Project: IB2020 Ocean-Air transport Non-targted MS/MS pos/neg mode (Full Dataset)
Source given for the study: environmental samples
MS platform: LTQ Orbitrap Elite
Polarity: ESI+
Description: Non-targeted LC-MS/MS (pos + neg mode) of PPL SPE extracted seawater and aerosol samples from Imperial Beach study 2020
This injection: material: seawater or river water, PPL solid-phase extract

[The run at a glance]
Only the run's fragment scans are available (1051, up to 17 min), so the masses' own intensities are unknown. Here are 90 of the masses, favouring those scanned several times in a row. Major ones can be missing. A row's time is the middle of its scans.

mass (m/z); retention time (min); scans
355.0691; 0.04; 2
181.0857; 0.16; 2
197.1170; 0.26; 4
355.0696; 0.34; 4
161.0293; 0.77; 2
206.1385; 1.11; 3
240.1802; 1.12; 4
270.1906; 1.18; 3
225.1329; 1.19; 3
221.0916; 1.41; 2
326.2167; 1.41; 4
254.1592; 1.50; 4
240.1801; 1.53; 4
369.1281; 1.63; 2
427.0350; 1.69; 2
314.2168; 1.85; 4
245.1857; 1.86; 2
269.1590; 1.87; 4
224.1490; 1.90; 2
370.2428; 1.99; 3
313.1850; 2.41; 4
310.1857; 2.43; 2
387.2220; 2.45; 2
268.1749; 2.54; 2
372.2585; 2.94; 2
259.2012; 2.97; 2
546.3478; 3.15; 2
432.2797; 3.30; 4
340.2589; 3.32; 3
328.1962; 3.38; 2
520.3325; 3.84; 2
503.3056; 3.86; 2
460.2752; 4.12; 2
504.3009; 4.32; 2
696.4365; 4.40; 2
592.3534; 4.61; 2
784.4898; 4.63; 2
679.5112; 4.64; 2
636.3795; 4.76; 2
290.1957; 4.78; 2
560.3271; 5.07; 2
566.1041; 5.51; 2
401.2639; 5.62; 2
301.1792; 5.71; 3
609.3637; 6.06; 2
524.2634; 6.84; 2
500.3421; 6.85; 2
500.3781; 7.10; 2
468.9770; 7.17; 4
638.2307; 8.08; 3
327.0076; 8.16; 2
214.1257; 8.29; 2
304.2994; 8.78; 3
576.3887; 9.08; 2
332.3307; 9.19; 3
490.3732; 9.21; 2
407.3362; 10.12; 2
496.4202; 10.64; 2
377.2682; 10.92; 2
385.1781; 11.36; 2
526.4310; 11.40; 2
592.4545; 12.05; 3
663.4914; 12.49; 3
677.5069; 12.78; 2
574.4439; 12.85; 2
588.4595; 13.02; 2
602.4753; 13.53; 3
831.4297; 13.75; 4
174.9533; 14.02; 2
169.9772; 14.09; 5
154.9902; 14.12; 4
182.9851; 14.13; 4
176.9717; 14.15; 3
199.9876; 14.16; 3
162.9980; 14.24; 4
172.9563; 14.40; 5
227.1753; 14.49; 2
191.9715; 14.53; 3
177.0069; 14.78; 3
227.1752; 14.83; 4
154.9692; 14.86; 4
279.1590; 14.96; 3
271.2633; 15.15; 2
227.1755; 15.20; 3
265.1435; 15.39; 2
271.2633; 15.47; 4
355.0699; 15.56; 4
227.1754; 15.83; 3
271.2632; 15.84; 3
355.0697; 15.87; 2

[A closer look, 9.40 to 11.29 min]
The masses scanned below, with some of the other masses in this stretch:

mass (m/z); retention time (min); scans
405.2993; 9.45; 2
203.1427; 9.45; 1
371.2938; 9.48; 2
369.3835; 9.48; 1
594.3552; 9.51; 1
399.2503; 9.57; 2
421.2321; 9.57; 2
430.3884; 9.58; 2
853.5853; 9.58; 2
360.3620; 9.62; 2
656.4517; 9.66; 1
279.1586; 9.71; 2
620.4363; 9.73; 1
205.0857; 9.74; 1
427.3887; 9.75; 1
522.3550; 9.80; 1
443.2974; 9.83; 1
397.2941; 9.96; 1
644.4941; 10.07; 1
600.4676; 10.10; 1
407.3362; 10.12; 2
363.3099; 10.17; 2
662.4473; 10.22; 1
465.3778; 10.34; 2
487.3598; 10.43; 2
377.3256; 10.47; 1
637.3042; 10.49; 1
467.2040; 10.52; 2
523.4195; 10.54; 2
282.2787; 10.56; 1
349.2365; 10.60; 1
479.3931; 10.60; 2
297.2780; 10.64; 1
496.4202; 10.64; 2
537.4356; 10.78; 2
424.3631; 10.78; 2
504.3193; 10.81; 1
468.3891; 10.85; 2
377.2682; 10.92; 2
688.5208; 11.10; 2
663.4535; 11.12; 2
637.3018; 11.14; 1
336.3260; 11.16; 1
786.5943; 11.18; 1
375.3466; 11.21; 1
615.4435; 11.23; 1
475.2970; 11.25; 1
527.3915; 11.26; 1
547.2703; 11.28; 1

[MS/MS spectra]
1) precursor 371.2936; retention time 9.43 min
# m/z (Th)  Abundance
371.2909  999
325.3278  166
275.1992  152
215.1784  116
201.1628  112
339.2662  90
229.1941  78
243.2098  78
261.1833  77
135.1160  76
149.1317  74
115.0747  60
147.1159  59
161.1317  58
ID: Composition C25H39O2+; not identified further. Estimated probability 1.00.
Assigned peaks:
- 115.0747: C6H11O2+
- 135.1160: C10H15+
- 147.1159: C11H15+
- 149.1317: C11H17+
- 161.1317: C12H17+
- 201.1628: C15H21+
- 215.1784: C16H23+
- 229.1941: C17H25+
- 243.2098: C18H27+
- 261.1833: C17H25O2+
- 275.1992: C18H27O2+ (C7H12 lost)
- 339.2662: C24H35O+ (CH4O lost)
- 371.2909: C25H39O2+ (precursor)

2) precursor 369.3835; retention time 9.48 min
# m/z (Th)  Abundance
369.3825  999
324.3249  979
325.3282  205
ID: [M+H]+ of C23H48N2O; probably Stearamidopropyl dimethylamine, CCCCCCCCCCCCCCCCCC(=O)NCCCN(C)C or a near isomer. Estimated probability 0.78.
Assigned peaks:
- 324.3249: C21H42NO+ (C2H7N lost)
- 369.3825: C23H49N2O+ (precursor)

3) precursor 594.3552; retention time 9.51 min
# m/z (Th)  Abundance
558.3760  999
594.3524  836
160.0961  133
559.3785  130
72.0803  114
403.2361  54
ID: Losses from the precursor: HCl to 558.3760. Small ions: 160.0961 C7H14NO3+, 72.0803 C4H10N+.

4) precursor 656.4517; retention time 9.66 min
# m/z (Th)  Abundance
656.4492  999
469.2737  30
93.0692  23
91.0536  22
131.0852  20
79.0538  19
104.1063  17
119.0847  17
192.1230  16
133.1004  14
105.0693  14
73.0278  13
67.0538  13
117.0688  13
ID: Small ions: 133.1004 C10H13+, 131.0852 C10H11+, 119.0847 C9H11+, 117.0688 C9H9+, 105.0693 C8H9+, 104.1063 C5H14NO+, 93.0692 C7H9+, 91.0536 C7H7+, 79.0538 C6H7+, 73.0278 C3H5O2+, 67.0538 C5H7+. Commonly read as 104.1063 (choline), 91.0536 (benzyl or tropylium), though other structures fit.

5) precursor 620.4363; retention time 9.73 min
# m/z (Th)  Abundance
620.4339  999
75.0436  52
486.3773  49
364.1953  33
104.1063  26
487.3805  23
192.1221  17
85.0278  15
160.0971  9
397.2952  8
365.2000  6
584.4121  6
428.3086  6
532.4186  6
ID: Ion formula probably C32H62NO10+. A better scan would help confirm this. Estimated probability 0.81.
Assigned peaks:
- 75.0436: C3H7O2+
- 85.0278: C4H5O2+
- 192.1221: C8H18NO4+
- 364.1953: C16H30NO8+
- 486.3773: C27H52NO6+
- 532.4186: C29H58NO7+ (C3H4O3 lost)
- 584.4121: C32H58NO8+ (2 H2O lost)
- 620.4339: C32H62NO10+ (precursor)

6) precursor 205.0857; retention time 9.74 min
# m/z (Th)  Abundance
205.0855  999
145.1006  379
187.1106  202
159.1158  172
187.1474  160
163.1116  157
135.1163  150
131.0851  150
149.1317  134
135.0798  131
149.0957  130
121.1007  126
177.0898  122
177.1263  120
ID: Composition C12H13O3+; not identified further.

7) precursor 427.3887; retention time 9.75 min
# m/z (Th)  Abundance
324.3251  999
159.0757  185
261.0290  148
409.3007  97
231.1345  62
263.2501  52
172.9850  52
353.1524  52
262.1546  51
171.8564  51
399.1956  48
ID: C25H51N2O3+; most likely C25H50N2O3 as [M+H]+. No structure assigned. Estimated probability 0.77.
Assigned peaks:
- 159.0757: C6H11N2O3+
- 324.3251: C21H42NO+
Chance of each structure for C25H50N2O3 [M+H]+:
- carboxymethyl-dimethyl-[3-(octadecanoylamino)propyl]azanium, CCCCCCCCCCCCCCCCCC(=O)NCCC[N+](C)(C)CC(=O)[O-] (0.36)
- CC(C)CCCCCCCCCCCCCCC(=O)NCCC[N+](C)(C)CC(=O)[O-] (0.05)
- not listed (0.59)

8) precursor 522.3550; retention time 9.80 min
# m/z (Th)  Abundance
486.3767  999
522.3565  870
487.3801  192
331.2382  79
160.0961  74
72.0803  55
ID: Losses from the precursor: HCl to 486.3767. Small ions: 160.0961 C7H14NO3+, 72.0803 C4H10N+.

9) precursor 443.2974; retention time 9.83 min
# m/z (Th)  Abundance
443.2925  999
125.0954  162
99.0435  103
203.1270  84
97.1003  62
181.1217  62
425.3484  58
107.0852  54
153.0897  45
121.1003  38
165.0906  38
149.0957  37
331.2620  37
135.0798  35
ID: Candidate ion formulas, none certain: C22H44NaO7+, score 0.09. Small ions: 165.0906 C10H13O2+, 149.0957 C10H13O+, 135.0798 C9H11O+, 125.0954 C8H13O+, 121.1003 C9H13+, 107.0852 C8H11+, 99.0435 C5H7O2+, 97.1003 C7H13+.

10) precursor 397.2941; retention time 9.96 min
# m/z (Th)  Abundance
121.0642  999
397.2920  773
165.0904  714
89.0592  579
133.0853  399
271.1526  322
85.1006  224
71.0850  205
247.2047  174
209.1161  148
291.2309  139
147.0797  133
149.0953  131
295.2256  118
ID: C23H41O5+; most likely C23H40O5 as [M+H]+. No structure assigned. Estimated probability 0.96.
Assigned peaks:
- 71.0850: C5H11+
- 85.1006: C6H13+
- 121.0642: C8H9O+
- 147.0797: C10H11O+
- 149.0953: C10H13O+
- 165.0904: C10H13O2+
- 209.1161: C12H17O3+
- 247.2047: C17H27O+
- 271.1526: C14H23O5+
- 291.2309: C19H31O2+
- 295.2256: C18H31O3+
- 397.2920: C23H41O5+ (precursor)
Chance of each structure for C23H40O5 [M+H]+:
- CCCCCCC(C)(C)c1ccc(OCCOCCOCCOCCO)cc1 (0.25)
- nonoxynol 4, CCCCCCCCCc1ccc(OCCOCCOCCOCCO)cc1 (0.19)
- not listed (0.56)

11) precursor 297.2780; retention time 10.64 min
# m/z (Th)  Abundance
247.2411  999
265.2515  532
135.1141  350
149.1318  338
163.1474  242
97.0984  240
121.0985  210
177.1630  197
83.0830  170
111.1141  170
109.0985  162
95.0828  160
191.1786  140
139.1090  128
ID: Composition C19H37O2+; not identified further. A better scan would help confirm this.

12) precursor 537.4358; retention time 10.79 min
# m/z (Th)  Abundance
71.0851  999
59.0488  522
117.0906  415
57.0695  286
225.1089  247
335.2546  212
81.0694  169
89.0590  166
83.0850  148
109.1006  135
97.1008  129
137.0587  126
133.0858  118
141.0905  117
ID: C29H61O8+; most likely C29H60O8 as [M+H]+. No structure assigned. A better scan would help confirm this. Estimated probability 0.78.
Assigned peaks:
- 57.0695: C4H9+
- 59.0488: C3H7O+
- 71.0851: C5H11+
- 81.0694: C6H9+
- 83.0850: C6H11+
- 97.1008: C7H13+
- 109.1006: C8H13+
- 117.0906: C6H13O2+
- 137.0587: C8H9O2+
- 141.0905: C8H13O2+
Chance of each structure for C29H60O8 [M+H]+:
- CCCCCCCCOCC(C)OCC(C)OCC(C)OCC(C)OCC(C)OCC(C)OCC(C)O (in silico) (0.10)
- not listed (0.90)

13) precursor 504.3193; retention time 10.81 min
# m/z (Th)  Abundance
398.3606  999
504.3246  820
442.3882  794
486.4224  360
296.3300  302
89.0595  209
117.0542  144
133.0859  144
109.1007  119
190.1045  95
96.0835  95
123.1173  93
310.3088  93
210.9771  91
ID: Likely siloxane background ion. A better scan would help confirm this. Estimated probability 0.93.

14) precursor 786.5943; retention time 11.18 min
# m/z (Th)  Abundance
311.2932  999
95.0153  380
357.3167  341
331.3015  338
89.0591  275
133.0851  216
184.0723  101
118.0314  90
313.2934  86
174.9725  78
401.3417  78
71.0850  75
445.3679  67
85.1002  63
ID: [M+NH4]+ of C40H80O13; a weak lead is CCCCCCCCCCCCCCCCCC(=O)OCCOCCOCCOCCOCCOCCOCCOCCOCCOCCOCCO or something close to it. A better scan would help confirm this. Estimated probability 0.62.
Assigned peaks:
- 71.0850: C5H11+
- 85.1002: C6H13+
- 89.0591: C4H9O2+
- 133.0851: C6H13O3+
- 311.2932: C20H39O2+

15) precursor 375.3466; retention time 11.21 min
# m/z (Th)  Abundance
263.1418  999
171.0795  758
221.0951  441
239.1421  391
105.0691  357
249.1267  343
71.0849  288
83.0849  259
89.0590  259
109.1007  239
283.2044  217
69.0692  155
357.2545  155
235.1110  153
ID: Ion formula probably C22H47O4+.

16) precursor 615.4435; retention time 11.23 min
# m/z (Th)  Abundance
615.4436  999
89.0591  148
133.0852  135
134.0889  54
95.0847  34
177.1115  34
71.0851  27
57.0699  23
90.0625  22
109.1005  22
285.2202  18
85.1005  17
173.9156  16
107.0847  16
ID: C32H64NaO9+; most likely C32H64O9 as [M+Na]+. No structure assigned. This ion alone may not settle the call. Estimated probability 0.73.
Assigned peaks:
- 57.0699: C4H9+
- 71.0851: C5H11+
- 85.1005: C6H13+
- 95.0847: C7H11+
- 107.0847: C8H11+
- 109.1005: C8H13+
- 285.2202: C20H29O+
- 615.4436: C32H64NaO9+ (precursor)

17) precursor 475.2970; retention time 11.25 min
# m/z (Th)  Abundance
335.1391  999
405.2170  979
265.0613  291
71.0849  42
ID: Ion formula probably C28H44O4P+. Estimated probability 0.85. Class: Organic phosphoric acids and derivatives.
Assigned peaks:
- 71.0849: C5H11+
- 265.0613: C13H14O4P+
- 335.1391: C18H24O4P+
- 405.2170: C23H34O4P+ (C5H10 lost)

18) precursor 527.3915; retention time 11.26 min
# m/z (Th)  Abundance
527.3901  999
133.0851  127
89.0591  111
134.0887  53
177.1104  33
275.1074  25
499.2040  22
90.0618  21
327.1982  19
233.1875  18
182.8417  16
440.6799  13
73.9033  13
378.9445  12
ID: Small ions: 133.0851 C6H13O3+, 89.0591 C4H9O2+. Commonly read as 133.0851 (polyethylene glycol unit), 89.0591 (polyethylene glycol unit), though other structures fit.

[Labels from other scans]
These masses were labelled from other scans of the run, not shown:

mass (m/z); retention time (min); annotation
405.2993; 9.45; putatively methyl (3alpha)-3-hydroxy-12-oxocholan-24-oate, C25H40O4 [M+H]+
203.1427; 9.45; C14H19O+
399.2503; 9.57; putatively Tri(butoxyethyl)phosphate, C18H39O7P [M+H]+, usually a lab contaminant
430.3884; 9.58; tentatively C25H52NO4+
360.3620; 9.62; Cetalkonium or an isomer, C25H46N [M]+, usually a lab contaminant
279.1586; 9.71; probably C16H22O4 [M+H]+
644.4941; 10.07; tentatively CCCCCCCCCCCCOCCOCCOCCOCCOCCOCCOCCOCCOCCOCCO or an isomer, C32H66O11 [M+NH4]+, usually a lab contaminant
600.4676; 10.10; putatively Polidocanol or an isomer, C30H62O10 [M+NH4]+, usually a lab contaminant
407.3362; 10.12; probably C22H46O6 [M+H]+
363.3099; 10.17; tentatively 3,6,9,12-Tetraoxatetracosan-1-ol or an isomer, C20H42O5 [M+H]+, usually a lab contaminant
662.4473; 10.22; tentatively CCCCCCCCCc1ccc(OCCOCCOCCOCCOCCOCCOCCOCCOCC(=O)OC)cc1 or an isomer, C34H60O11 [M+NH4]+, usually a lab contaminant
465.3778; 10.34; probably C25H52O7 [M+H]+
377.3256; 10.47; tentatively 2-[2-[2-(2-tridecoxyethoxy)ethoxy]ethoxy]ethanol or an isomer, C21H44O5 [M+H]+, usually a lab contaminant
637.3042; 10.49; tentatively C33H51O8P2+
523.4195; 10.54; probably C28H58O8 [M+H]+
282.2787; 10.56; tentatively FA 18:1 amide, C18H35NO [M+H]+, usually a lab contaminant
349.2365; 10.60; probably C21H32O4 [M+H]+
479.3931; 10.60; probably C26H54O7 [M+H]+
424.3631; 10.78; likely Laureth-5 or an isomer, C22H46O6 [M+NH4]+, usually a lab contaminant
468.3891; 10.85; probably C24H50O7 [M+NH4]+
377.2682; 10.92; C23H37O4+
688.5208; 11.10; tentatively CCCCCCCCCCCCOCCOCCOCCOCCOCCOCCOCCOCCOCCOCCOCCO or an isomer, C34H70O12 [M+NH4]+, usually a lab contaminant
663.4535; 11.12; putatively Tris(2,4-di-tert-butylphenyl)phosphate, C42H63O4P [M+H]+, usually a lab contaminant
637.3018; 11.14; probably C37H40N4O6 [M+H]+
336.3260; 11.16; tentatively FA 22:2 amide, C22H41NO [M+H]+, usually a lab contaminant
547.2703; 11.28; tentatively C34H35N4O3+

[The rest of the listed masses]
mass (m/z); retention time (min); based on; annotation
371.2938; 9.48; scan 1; C25H39O2+
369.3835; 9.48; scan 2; likely Stearamidopropyl dimethylamine or an isomer, C23H48N2O [M+H]+, usually a lab contaminant
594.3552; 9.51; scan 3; unlabelled
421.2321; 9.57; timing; probably [M+Na]+ of the molecule that gives 399.2503 (putatively Tri(butoxyethyl)phosphate), usually a lab contaminant
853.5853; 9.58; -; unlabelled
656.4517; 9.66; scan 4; unlabelled
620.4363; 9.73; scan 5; tentatively C32H62NO10+
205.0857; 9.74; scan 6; probably C12H13O3+
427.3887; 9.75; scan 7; probably C25H50N2O3 [M+H]+
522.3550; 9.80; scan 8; unlabelled
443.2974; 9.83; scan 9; unlabelled
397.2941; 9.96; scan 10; probably C23H40O5 [M+H]+
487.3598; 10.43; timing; probably [M+Na]+ of the molecule that gives 465.3778 (C25H52O7)
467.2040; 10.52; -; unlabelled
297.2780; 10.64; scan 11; probably C19H37O2+
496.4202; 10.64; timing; probably [M+NH4]+ of the molecule that gives 479.3931 (C26H54O7)
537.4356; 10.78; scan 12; probably C29H60O8 [M+H]+
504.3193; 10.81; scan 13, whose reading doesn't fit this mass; unlabelled
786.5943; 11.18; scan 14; tentatively CCCCCCCCCCCCCCCCCC(=O)OCCOCCOCCOCCOCCOCCOCCOCCOCCOCCOCCO or an isomer, C40H80O13 [M+NH4]+, usually a lab contaminant
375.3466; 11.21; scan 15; tentatively C22H47O4+
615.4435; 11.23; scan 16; probably C32H64O9 [M+Na]+
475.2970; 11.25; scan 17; tentatively C28H44O4P+
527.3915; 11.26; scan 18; unlabelled

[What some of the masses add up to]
- At 9.57 min, 2 masses probably come from one molecule, putatively Tri(butoxyethyl)phosphate (C18H39O7P), usually a lab contaminant: 399.2503 [M+H]+ and 421.2321 [M+Na]+.
- At 10.34 min, 2 masses probably come from one molecule, C25H52O7: 465.3778 [M+H]+ and 487.3598 [M+Na]+.
- At 10.60 min, 2 masses probably come from one molecule, C26H54O7: 479.3931 [M+H]+ and 496.4202 [M+NH4]+.